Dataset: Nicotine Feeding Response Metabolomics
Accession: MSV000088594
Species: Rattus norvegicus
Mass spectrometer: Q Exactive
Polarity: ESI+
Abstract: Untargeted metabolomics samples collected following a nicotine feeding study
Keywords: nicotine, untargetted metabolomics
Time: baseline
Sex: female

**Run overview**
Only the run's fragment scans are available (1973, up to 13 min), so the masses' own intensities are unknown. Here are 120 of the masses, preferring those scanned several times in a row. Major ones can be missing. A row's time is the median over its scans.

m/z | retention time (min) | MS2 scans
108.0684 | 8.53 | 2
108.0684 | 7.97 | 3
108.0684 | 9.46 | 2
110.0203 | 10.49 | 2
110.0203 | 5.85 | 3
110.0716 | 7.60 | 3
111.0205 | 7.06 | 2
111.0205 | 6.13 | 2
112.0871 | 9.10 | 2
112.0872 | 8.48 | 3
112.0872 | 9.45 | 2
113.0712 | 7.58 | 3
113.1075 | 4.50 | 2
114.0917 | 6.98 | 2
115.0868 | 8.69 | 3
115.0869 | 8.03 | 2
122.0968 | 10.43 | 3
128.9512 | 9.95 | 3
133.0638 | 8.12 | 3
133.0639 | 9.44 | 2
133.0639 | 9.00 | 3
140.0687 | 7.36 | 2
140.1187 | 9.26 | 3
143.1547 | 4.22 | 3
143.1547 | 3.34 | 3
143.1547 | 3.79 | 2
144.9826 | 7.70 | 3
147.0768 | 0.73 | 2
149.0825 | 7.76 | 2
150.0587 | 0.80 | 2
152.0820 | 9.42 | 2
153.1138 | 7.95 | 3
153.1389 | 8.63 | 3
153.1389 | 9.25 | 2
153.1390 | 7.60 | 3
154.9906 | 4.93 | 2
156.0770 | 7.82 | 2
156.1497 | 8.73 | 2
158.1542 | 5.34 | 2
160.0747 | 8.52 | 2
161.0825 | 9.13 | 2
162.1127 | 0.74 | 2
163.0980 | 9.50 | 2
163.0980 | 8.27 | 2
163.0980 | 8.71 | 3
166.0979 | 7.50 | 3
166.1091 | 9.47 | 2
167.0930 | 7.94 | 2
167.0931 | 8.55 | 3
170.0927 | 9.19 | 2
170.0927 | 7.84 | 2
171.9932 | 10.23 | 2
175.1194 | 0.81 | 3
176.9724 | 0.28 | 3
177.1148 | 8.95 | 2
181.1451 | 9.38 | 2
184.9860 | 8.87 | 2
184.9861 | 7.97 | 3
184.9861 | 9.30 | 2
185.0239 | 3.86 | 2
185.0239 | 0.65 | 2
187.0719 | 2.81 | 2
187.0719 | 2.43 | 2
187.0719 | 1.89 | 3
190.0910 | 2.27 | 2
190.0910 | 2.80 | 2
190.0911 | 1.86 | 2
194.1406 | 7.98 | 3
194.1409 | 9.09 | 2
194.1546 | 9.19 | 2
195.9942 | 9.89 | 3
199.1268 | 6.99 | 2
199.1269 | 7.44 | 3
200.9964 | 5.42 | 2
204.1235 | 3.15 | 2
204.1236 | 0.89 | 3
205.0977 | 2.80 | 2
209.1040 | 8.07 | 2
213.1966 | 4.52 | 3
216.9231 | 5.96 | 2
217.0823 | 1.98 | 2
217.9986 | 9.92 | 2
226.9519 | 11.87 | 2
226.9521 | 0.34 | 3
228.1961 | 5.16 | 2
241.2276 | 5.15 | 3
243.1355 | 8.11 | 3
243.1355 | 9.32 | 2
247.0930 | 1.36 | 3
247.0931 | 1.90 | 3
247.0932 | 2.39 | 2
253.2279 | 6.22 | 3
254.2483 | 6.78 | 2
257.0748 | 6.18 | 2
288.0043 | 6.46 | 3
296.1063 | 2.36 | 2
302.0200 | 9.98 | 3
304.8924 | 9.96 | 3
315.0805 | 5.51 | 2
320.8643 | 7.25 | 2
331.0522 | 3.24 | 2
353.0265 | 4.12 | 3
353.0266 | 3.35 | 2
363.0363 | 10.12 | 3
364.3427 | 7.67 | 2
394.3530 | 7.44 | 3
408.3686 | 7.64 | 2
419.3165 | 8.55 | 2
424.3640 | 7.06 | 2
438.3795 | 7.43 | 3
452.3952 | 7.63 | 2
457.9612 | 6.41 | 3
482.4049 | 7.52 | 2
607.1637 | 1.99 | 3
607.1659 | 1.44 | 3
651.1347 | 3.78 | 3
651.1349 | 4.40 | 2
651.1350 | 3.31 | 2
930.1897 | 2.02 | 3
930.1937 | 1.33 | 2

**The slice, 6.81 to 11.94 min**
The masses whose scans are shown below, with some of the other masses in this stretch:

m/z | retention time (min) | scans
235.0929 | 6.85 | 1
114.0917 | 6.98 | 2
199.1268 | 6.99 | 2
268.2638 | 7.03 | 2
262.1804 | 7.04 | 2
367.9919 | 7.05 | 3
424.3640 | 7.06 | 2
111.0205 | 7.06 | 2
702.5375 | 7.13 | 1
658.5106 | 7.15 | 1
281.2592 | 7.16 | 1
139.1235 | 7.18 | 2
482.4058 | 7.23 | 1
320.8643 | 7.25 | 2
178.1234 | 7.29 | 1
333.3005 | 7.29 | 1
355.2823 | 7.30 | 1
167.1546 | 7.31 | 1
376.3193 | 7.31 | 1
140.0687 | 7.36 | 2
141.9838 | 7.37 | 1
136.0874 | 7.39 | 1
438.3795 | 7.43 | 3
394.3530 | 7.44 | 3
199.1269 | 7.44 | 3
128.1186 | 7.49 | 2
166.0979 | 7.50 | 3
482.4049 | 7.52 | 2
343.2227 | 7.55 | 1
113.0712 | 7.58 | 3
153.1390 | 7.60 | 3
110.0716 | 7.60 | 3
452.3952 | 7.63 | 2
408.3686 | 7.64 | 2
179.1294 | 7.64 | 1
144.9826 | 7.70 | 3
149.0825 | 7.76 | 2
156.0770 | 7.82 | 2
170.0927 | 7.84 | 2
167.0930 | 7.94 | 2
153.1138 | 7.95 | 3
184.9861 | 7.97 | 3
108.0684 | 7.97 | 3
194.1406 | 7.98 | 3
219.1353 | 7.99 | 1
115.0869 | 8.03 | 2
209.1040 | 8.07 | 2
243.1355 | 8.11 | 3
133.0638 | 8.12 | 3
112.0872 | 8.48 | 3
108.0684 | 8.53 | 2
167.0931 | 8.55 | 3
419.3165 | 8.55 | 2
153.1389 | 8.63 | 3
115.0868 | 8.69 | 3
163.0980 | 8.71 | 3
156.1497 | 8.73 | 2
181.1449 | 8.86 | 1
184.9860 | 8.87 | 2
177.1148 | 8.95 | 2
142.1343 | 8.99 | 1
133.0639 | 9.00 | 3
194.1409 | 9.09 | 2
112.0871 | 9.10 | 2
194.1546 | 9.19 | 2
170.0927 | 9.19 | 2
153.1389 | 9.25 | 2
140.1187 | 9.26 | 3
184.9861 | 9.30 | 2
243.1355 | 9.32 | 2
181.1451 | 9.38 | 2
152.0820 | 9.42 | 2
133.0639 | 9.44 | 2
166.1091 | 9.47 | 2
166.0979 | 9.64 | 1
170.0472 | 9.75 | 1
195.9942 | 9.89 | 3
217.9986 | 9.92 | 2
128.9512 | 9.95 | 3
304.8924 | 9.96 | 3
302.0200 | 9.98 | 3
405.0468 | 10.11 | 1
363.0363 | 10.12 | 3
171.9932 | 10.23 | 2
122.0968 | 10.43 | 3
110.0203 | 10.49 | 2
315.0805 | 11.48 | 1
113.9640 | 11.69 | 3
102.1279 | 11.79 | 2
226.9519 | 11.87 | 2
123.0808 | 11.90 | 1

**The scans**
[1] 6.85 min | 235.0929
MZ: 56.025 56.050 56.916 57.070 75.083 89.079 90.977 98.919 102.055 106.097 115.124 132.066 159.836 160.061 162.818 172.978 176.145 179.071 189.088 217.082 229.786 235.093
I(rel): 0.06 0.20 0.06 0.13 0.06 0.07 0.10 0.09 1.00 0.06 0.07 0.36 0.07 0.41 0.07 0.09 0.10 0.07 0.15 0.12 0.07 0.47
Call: Tentatively Ethylenediaminetriacetic acid, O=C(O)CNCCN(CC(=O)O)CC(=O)O (C8H14N2O6, [M+H]+).
Candidates for C8H14N2O6 [M+H]+, with the chance of each:
  Ethylenediaminetriacetic acid, O=C(O)CNCCN(CC(=O)O)CC(=O)O (0.67)
  other (0.33)
Peak formulas, by exact mass:
  235.093 precursor
  217.082 C8H13N2O5+ loss of H2O
  189.088 C7H13N2O4+ loss of CH2O2
  160.061 C6H10NO4+ loss of C2H5NO2
  132.066 C5H10NO3+ loss of C3H5NO3
  102.055 C4H8NO2+ loss of C4H7NO4
  57.070 C4H9+ loss of C4H6N2O6
  56.050 C3H6N+ loss of C5H9NO6

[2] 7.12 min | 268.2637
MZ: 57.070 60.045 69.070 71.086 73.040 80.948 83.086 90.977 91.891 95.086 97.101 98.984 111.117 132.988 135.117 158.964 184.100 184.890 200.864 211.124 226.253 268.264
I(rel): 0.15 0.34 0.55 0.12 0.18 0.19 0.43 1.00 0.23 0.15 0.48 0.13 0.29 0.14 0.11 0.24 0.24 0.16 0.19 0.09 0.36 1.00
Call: Best ion formula, uncertain: C17H34NO+.
Candidates for C17H33NO [M+H]+, with the chance of each:
  N-[(E)-pentadec-2-enyl]acetamide, CCCCCCCCCCCCC=CCNC(C)=O (0.32)
  other (0.68)
Peak formulas, by exact mass:
  268.264 precursor
  226.253 C15H32N+ loss of C2H2O
  135.117 C10H15+
  111.117 C8H15+ loss of C9H19NO
  97.101 C7H13+ loss of C10H21NO
  95.086 C7H11+ loss of C10H23NO
  83.086 C6H11+ loss of C11H23NO
  71.086 C5H11+ loss of C12H23NO
  69.070 C5H9+ loss of C12H25NO
  60.045 C2H6NO+
  57.070 C4H9+

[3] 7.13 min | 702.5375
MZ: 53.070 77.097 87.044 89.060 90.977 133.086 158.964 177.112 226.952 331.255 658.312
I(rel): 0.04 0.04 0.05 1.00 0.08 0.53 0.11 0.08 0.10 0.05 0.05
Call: [M+NH4]+ of C35H72O12; a weak lead is CCCCCCCCCCCCCOCCOCCOCCOCCOCCOCCOCCOCCOCCOCCOCCO or something close to it.
Peak formulas, by exact mass:
  177.112 C8H17O4+
  133.086 C6H13O3+
  89.060 C4H9O2+
  87.044 C4H7O2+

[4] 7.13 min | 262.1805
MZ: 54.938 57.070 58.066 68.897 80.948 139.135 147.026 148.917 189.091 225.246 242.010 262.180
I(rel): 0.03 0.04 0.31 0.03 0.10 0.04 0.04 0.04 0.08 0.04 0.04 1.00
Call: Likely formula C16H23NO2 ([M+H]+, ion C16H24NO2+).
Peak formulas, by exact mass:
  262.180 precursor
  189.091 C12H13O2+ loss of C4H11N
  58.066 C3H8N+
  57.070 C4H9+

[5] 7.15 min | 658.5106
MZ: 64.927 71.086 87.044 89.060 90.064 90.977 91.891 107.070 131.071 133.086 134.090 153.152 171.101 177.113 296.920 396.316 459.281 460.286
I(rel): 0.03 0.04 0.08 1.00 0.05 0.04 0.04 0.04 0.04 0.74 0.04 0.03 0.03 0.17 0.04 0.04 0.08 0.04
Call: Likely formula C33H68O11 ([M+NH4]+, ion C33H72NO11+). Class: Organooxygen compounds.
Candidates for C33H68O11 [M+NH4]+, with the chance of each:
  C13-Alcohol-10-ethoxylate, CCCCCCCCCCCCCOCCOCCOCCOCCOCCOCCOCCOCCOCCOCCO (0.23)
  CCCCCCCCCCCC(C)OCCOCCOCCOCCOCCOCCOCCOCCOCCOCCO (0.20)
  CC(C)CCCCCCCCCCOCCOCCOCCOCCOCCOCCOCCOCCOCCOCCO (0.05)
  other (0.52)
Peak formulas, by exact mass:
  459.281 C20H43O11+ loss of C13H29N
  177.113 C8H17O4+
  133.086 C6H13O3+
  131.071 C6H11O3+
  89.060 C4H9O2+
  87.044 C4H7O2+

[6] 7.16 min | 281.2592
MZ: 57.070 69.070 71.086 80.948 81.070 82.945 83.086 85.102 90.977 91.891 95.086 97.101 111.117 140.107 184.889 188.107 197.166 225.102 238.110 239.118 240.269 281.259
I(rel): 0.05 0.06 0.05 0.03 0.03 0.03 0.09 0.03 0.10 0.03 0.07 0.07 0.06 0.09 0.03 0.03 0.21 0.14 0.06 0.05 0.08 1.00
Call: Best ion formula, uncertain: C17H33N2O+. This ion alone may not settle the call.
Peak formulas, by exact mass:
  281.259 precursor
  197.166 C11H21N2O+ loss of C6H12
  140.107 C8H14NO+ loss of C9H19N
  111.117 C8H15+ loss of C9H18N2O
  97.101 C7H13+ loss of C10H20N2O
  95.086 C7H11+ loss of C10H22N2O
  85.102 C6H13+ loss of C11H20N2O
  83.086 C6H11+ loss of C11H22N2O
  81.070 C6H9+
  71.086 C5H11+
  69.070 C5H9+
  57.070 C4H9+

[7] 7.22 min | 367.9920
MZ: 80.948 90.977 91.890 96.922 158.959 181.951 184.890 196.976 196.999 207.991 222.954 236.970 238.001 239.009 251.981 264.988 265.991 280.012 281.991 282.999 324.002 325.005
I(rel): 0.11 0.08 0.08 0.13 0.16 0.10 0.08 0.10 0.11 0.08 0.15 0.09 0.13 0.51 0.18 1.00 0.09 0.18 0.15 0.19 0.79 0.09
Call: Likely metal adduct ion. A better scan would help confirm this.

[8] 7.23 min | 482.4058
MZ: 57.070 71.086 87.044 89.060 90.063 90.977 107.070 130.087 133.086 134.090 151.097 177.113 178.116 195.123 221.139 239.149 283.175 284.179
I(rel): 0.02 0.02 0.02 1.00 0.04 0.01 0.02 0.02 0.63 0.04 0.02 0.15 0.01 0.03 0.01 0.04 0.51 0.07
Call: Likely formula C25H52O7 ([M+NH4]+, ion C25H56NO7+). Class: Organooxygen compounds.
Candidates for C25H52O7 [M+NH4]+, with the chance of each:
  CCCCCCCCCCCCCOCCOCCOCCOCCOCCOCCO (0.27)
  CCCCCCCCCCCC(C)OCCOCCOCCOCCOCCOCCO (in silico) (0.08)
  other (0.65)
Peak formulas, by exact mass:
  283.175 C12H27O7+ loss of C13H29N
  239.149 C10H23O6+

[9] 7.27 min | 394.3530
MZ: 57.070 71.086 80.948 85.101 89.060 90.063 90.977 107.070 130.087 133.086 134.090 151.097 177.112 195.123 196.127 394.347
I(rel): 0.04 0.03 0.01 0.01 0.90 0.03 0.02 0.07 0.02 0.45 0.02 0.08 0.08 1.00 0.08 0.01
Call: Likely formula C21H44O5 ([M+NH4]+, ion C21H48NO5+).
Candidates for C21H44O5 [M+NH4]+, with the chance of each:
  2-[2-[2-(2-tridecoxyethoxy)ethoxy]ethoxy]ethanol, CCCCCCCCCCCCCOCCOCCOCCOCCO (0.13)
  2-[2-[2-(2-tridecan-7-yloxyethoxy)ethoxy]ethoxy]ethanol, CCCCCCC(CCCCCC)OCCOCCOCCOCCO (0.06)
  CCCCCCCCCCCC(C)OCCOCCOCCOCCO (in silico) (0.04)
  other (0.77)
Peak formulas, by exact mass:
  195.123 C8H19O5+ loss of C13H29N
  151.097 C6H15O4+
  107.070 C4H11O3+

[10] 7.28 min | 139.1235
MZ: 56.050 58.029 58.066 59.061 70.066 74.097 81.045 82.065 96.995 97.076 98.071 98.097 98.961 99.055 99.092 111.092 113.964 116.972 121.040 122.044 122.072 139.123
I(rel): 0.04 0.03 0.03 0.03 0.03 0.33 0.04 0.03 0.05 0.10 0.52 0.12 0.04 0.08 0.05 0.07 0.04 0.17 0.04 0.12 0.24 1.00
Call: Best ion formula, uncertain: C8H15N2+. The call may need more than this one scan.

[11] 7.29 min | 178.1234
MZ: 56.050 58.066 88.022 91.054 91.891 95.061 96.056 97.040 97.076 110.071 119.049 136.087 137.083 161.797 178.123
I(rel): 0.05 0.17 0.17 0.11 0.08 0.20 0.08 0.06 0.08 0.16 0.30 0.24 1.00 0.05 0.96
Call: Best ion formula, uncertain: C11H16NO+.

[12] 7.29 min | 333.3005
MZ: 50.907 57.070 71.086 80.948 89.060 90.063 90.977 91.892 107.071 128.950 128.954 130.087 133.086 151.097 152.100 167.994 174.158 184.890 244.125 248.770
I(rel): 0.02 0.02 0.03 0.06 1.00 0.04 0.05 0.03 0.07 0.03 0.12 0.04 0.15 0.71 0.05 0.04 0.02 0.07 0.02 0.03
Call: [M+H]+ of C19H40O4; a weak lead is 2-[2-(2-tridecoxyethoxy)ethoxy]ethanol, CCCCCCCCCCCCCOCCOCCOCCO or something close to it.
Peak formulas, by exact mass:
  151.097 C6H15O4+ loss of C13H26
  107.071 C4H11O3+

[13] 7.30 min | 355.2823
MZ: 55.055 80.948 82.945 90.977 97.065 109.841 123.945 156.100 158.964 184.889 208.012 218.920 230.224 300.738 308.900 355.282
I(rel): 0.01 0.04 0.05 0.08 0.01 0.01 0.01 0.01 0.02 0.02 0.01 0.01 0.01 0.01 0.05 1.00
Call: Elutes with scan 12, and the two masses fit one molecule, C19H40O4, as [M+H]+ there and [M+Na]+ here. So this ion is probably C19H40NaO4+.

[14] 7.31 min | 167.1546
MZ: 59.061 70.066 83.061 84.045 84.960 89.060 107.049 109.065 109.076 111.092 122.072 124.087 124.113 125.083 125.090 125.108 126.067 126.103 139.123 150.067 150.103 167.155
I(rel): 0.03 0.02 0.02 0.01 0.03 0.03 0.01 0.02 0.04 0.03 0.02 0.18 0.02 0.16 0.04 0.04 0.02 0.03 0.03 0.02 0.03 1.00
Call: Best ion formula, uncertain: C10H19N2+. The call may need more than this one scan.

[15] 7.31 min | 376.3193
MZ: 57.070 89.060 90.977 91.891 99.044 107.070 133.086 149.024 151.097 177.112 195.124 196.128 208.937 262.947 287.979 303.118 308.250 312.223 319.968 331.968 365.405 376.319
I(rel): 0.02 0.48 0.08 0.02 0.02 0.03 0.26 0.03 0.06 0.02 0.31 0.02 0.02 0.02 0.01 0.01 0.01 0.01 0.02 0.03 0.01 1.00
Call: Small ions: 151.097 C6H15O4+, 133.086 C6H13O3+, 107.070 C4H11O3+, 89.060 C4H9O2+.

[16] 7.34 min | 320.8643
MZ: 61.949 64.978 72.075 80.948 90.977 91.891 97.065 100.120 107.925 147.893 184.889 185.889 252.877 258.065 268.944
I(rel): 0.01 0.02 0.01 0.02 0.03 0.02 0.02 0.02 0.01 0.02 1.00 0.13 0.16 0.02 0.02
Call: Likely inorganic or metal-containing ion.

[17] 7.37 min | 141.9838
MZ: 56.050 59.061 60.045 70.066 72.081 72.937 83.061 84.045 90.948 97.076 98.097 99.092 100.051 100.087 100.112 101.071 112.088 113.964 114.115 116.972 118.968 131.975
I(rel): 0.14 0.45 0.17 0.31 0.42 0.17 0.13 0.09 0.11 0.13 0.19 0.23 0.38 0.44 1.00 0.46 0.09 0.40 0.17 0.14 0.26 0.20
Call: No annotation.

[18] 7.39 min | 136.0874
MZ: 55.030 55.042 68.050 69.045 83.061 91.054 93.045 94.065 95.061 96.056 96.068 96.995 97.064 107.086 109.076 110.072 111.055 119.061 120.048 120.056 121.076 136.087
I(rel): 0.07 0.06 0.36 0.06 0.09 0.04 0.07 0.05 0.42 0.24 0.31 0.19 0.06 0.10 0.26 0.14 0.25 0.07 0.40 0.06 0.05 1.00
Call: Composition C7H10N3+; not identified further.
Peak formulas, by exact mass:
  136.087 precursor
  120.056 C6H6N3+ loss of CH4
  119.061 C7H7N2+ loss of NH3
  110.072 C5H8N3+ loss of C2H2
  109.076 C6H9N2+ loss of HCN
  96.056 C4H6N3+ loss of C3H4
  95.061 C5H7N2+ loss of C2H3N
  94.065 C6H8N+ loss of CH2N2
  93.045 C5H5N2+ loss of C2H5N
  83.061 C4H7N2+ loss of C3H3N
  69.045 C3H5N2+ loss of C4H5N
  68.050 C4H6N+ loss of C3H4N2
  55.030 C2H3N2+ loss of C5H7N

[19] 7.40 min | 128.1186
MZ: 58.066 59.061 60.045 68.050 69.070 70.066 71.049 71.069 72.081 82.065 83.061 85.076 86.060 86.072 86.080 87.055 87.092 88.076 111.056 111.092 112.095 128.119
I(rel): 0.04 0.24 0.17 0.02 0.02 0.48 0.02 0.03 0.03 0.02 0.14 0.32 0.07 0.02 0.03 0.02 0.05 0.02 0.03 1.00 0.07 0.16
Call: Composition C6H14N3+; not identified further.
Candidates for C6H13N3 [M+H]+, with the chance of each:
  2-(2-methyl-4,5-dihydroimidazol-1-yl)ethanamine, CC1=NCCN1CCN (0.10)
  other (0.90)
Peak formulas, by exact mass:
  128.119 precursor
  111.092 C6H11N2+ loss of NH3
  87.092 C4H11N2+ loss of C2H3N
  85.076 C4H9N2+ loss of C2H5N
  83.061 C4H7N2+ loss of C2H7N
  70.066 C4H8N+ loss of C2H6N2
  59.061 C2H7N2+ loss of C4H7N

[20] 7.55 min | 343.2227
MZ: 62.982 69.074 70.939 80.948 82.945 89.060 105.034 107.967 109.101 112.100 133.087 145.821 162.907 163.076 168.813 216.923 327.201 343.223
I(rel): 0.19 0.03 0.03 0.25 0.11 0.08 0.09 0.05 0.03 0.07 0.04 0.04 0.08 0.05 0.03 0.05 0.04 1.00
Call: Small ions: 133.087 C6H13O3+, 109.101 C8H13+, 89.060 C4H9O2+.

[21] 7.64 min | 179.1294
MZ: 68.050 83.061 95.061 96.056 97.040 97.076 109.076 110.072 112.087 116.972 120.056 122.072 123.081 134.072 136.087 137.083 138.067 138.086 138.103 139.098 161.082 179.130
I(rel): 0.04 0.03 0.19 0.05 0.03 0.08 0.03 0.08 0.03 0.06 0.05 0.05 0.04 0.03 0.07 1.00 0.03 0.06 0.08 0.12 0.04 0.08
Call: Composition C9H15N4+; not identified further.
Peak formulas, by exact mass:
  179.130 precursor
  139.098 C6H11N4+ loss of C3H4
  138.103 C7H12N3+ loss of C2H3N
  137.083 C6H9N4+ loss of C3H6
  136.087 C7H10N3+ loss of C2H5N
  122.072 C6H8N3+ loss of C3H7N
  120.056 C6H6N3+ loss of C3H9N
  110.072 C5H8N3+ loss of C4H7N
  97.076 C5H9N2+ loss of C4H6N2
  96.056 C4H6N3+ loss of C5H9N
  95.061 C5H7N2+ loss of C4H8N2
  68.050 C4H6N+ loss of C5H9N3

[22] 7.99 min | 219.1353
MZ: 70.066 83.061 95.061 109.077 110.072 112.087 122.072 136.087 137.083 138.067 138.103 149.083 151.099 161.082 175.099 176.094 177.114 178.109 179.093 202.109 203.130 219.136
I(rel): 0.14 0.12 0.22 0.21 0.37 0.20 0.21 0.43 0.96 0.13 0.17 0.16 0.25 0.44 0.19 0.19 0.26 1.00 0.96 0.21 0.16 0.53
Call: Composition C10H15N6+; not identified further.
Peak formulas, by exact mass:
  219.136 precursor
  202.109 C10H12N5+ loss of NH3
  178.109 C8H12N5+ loss of C2H3N
  176.094 C8H10N5+ loss of C2H5N
  175.099 C9H11N4+ loss of CH4N2
  161.082 C8H9N4+ loss of C2H6N2
  151.099 C7H11N4+ loss of C3H4N2
  149.083 C7H9N4+ loss of C3H6N2
  138.103 C7H12N3+ loss of C3H3N3
  137.083 C6H9N4+ loss of C4H6N2
  136.087 C7H10N3+ loss of C3H5N3
  122.072 C6H8N3+ loss of C4H7N3
  112.087 C5H10N3+ loss of C5H5N3
  110.072 C5H8N3+ loss of C5H7N3
  109.077 C6H9N2+ loss of C4H6N4
  95.061 C5H7N2+ loss of C5H8N4
  83.061 C4H7N2+ loss of C6H8N4
  70.066 C4H8N+ loss of C6H7N5

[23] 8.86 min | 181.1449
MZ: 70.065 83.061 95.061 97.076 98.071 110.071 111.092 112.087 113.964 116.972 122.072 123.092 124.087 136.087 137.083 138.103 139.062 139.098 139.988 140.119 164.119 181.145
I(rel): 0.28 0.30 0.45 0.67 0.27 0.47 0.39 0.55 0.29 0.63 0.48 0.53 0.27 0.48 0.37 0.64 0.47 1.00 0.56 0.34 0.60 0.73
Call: Best ion formula, uncertain: C9H17N4+.
Peak formulas, by exact mass:
  181.145 precursor
  164.119 C9H14N3+ loss of NH3
  140.119 C7H14N3+ loss of C2H3N
  139.098 C6H11N4+ loss of C3H6
  138.103 C7H12N3+ loss of C2H5N
  137.083 C6H9N4+ loss of C3H8
  136.087 C7H10N3+ loss of C2H7N
  124.087 C6H10N3+ loss of C3H7N
  123.092 C7H11N2+ loss of C2H6N2
  122.072 C6H8N3+ loss of C3H9N
  112.087 C5H10N3+ loss of C4H7N
  111.092 C6H11N2+ loss of C3H6N2
  110.071 C5H8N3+ loss of C4H9N
  98.071 C4H8N3+ loss of C5H9N
  97.076 C5H9N2+ loss of C4H8N2
  95.061 C5H7N2+ loss of C4H10N2
  83.061 C4H7N2+ loss of C5H10N2
  70.065 C4H8N+ loss of C5H9N3

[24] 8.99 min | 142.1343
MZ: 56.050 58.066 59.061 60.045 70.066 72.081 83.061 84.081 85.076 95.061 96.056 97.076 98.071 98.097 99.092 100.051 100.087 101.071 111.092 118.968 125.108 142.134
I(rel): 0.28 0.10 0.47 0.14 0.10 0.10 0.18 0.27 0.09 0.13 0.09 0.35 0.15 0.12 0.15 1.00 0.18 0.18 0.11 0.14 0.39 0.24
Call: Composition C7H16N3+; not identified further.
Peak formulas, by exact mass:
  142.134 precursor
  125.108 C7H13N2+ loss of NH3
  111.092 C6H11N2+ loss of CH5N
  100.087 C4H10N3+ loss of C3H6
  99.092 C5H11N2+ loss of C2H5N
  98.097 C6H12N+ loss of CH4N2
  98.071 C4H8N3+ loss of C3H8
  97.076 C5H9N2+ loss of C2H7N
  85.076 C4H9N2+ loss of C3H7N
  84.081 C5H10N+ loss of C2H6N2
  83.061 C4H7N2+ loss of C3H9N
  72.081 C4H10N+ loss of C3H6N2
  70.066 C4H8N+ loss of C3H8N2
  59.061 C2H7N2+ loss of C5H9N
  58.066 C3H8N+ loss of C4H8N2
  56.050 C3H6N+ loss of C4H10N2

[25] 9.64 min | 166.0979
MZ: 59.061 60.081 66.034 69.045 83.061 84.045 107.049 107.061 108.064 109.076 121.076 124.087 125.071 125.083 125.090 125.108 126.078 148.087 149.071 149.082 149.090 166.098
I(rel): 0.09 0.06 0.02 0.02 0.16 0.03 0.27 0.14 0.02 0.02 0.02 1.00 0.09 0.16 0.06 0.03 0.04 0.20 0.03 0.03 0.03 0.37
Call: Likely formula C8H11N3O ([M+H]+, ion C8H12N3O+).
Candidates for C8H11N3O [M+H]+, with the chance of each:
  N-(2,5-dimethylpyrimidin-4-yl)acetamide, CC(=O)Nc1nc(C)ncc1C (in silico) (0.09)
  CC(=O)Nc1cnc(C)nc1C (in silico) (0.04)
  CC(=O)Nc1nc(C)cnc1C (in silico) (0.04)
  other (0.83)
Peak formulas, by exact mass:
  166.098 precursor
  148.087 C8H10N3+ loss of H2O
  125.071 C6H9N2O+ loss of C2H3N
  124.087 C6H10N3+ loss of C2H2O
  107.061 C6H7N2+ loss of C2H5NO
  107.049 C7H7O+ loss of CH5N3
  83.061 C4H7N2+ loss of C4H5NO
  59.061 C2H7N2+ loss of C6H5NO

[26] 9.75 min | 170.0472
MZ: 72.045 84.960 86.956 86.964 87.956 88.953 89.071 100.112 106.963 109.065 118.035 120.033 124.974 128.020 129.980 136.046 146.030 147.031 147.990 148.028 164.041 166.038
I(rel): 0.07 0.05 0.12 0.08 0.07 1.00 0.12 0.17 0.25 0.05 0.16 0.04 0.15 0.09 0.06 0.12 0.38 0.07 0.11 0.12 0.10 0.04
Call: No confident match or formula.

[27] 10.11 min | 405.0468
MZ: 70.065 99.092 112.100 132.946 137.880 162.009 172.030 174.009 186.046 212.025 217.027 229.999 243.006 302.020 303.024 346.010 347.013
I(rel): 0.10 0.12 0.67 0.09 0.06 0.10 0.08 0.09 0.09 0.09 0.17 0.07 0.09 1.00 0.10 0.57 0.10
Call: Small ions: 99.092 C5H11N2+, 70.065 C4H8N+.

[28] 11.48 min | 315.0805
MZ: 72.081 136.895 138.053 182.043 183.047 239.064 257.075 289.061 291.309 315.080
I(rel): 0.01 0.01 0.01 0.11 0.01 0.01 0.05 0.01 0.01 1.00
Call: Neutral formula C10H16N2O8 ([M+Na]+); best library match EDTA, SMILES O=C(O)CN(CCN(CC(=O)O)CC(=O)O)CC(=O)O. No standard was run, so an isomer is possible.
Peak formulas, by exact mass:
  315.080 precursor
  257.075 C8H14N2NaO6+ loss of C2H2O2
  239.064 C8H12N2NaO5+ loss of C2H4O3
  182.043 C6H9NNaO4+ loss of C4H7NO4
  138.053 C5H9NNaO2+ loss of C5H7NO6
  72.081 C4H10N+

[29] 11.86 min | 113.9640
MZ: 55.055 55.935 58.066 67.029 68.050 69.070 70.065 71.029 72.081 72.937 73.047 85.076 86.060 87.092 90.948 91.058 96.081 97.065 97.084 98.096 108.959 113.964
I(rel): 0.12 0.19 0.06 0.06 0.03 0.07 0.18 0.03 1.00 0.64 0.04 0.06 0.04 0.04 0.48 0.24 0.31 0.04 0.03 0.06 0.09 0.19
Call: Probably not a sample metabolite as such: iron adduct ion, FeC2H4NO+. A better scan would help confirm this.

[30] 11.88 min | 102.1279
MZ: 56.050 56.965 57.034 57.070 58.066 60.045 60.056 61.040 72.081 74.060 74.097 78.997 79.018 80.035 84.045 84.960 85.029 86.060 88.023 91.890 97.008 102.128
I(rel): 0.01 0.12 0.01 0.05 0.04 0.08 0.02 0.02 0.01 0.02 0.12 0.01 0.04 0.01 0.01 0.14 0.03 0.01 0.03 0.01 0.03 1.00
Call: Likely formula C6H15N ([M+H]+, ion C6H16N+).

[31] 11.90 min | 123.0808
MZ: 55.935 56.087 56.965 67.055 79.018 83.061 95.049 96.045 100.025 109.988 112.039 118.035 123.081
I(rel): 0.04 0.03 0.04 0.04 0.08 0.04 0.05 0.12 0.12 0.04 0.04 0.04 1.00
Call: Likely formula C8H10O ([M+H]+, ion C8H11O+).

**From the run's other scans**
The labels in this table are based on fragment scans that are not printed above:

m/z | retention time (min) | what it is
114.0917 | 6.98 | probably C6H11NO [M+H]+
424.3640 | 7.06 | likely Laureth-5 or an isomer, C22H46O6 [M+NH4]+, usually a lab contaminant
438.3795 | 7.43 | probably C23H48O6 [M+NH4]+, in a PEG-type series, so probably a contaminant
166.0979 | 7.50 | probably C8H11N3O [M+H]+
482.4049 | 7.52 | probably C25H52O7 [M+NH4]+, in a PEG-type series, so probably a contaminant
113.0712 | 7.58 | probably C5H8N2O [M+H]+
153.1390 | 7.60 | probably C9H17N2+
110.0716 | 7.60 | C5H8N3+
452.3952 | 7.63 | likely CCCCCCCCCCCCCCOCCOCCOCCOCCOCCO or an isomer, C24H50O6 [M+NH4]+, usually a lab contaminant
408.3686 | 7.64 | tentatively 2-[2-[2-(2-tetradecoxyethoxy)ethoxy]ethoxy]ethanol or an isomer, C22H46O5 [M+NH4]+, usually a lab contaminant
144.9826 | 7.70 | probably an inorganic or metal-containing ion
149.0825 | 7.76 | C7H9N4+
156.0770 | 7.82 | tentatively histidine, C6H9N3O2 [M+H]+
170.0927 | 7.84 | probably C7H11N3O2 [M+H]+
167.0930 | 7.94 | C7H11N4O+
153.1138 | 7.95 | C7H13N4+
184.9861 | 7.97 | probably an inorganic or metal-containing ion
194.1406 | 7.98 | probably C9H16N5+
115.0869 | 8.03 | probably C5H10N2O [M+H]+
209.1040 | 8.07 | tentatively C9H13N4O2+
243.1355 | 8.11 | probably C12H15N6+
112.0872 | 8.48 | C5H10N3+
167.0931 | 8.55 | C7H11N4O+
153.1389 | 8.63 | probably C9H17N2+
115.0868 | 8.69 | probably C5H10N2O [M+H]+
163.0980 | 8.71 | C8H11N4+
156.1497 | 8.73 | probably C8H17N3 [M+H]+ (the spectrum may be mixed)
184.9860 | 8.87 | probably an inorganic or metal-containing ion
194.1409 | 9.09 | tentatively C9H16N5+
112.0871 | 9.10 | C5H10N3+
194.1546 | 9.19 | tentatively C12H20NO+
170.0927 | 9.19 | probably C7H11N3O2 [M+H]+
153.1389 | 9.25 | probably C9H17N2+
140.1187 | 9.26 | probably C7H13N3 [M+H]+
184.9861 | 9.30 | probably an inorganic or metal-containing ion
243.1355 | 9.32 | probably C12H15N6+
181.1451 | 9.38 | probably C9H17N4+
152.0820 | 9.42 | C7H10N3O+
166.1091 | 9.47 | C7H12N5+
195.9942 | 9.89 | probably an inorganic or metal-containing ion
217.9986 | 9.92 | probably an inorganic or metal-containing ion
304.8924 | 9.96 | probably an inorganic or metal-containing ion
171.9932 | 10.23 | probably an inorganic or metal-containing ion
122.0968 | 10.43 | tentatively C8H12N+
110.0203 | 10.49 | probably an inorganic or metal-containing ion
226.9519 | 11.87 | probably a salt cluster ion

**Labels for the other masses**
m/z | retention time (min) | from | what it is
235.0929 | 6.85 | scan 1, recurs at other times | tentatively Ethylenediaminetriacetic acid, C8H14N2O6 [M+H]+ (perhaps background, or a peak's tail)
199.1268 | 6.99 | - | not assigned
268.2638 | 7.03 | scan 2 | tentatively C17H34NO+
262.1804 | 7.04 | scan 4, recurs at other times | probably C16H23NO2 [M+H]+ (perhaps background, or a peak's tail)
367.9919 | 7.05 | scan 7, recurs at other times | probably a metal adduct ion (perhaps background, or a peak's tail)
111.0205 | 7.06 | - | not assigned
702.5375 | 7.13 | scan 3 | tentatively CCCCCCCCCCCCCOCCOCCOCCOCCOCCOCCOCCOCCOCCOCCOCCO or an isomer, C35H72O12 [M+NH4]+, usually a lab contaminant
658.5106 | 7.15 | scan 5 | probably C33H68O11 [M+NH4]+
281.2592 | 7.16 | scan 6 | tentatively C17H33N2O+
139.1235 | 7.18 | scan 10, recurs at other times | tentatively C8H15N2+ (perhaps background, or a peak's tail)
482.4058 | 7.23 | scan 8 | probably C25H52O7 [M+NH4]+, in a PEG-type series, so probably a contaminant
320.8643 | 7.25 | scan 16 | probably an inorganic or metal-containing ion
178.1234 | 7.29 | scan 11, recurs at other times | tentatively C11H16NO+ (perhaps background, or a peak's tail)
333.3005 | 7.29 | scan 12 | tentatively 2-[2-(2-tridecoxyethoxy)ethoxy]ethanol or an isomer, C19H40O4 [M+H]+, usually a lab contaminant
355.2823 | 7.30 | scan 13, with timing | probably [M+Na]+ of the molecule that gives 333.3005 (tentatively 2-[2-(2-tridecoxyethoxy)ethoxy]ethanol or an isomer), usually a lab contaminant
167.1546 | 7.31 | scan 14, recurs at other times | tentatively C10H19N2+ (perhaps background, or a peak's tail)
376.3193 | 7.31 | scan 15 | not assigned
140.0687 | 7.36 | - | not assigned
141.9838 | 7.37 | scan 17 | not assigned
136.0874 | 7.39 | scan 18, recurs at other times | C7H10N3+ (perhaps background, or a peak's tail)
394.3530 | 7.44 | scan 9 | probably C21H44O5 [M+NH4]+, in a PEG-type series, so probably a contaminant
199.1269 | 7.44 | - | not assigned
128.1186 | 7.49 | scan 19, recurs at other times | C6H14N3+ (perhaps background, or a peak's tail)
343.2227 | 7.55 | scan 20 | not assigned
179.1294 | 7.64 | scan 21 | C9H15N4+
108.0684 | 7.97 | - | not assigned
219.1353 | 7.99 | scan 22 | C10H15N6+
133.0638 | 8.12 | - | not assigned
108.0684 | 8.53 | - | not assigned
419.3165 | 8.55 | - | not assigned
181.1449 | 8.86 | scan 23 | tentatively C9H17N4+
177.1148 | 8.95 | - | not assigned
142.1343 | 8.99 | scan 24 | C7H16N3+
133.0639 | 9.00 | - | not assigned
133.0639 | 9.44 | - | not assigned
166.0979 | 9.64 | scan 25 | probably C8H11N3O [M+H]+
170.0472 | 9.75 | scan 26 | not assigned
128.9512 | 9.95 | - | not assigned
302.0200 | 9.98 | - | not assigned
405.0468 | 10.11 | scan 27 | not assigned
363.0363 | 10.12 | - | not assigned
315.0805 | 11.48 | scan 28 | putatively EDTA, C10H16N2O8 [M+Na]+, usually a lab contaminant
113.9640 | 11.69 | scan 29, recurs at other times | probably an iron adduct ion (perhaps background, or a peak's tail)
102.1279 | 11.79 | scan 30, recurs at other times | probably C6H15N [M+H]+ (perhaps background, or a peak's tail)
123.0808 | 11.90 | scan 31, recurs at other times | probably C8H10O [M+H]+ (perhaps background, or a peak's tail)

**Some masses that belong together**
- At 7.29 min, 2 masses probably come from one molecule, tentatively 2-[2-(2-tridecoxyethoxy)ethoxy]ethanol or an isomer (C19H40O4), usually a lab contaminant: 333.3005 [M+H]+ and 355.2823 [M+Na]+.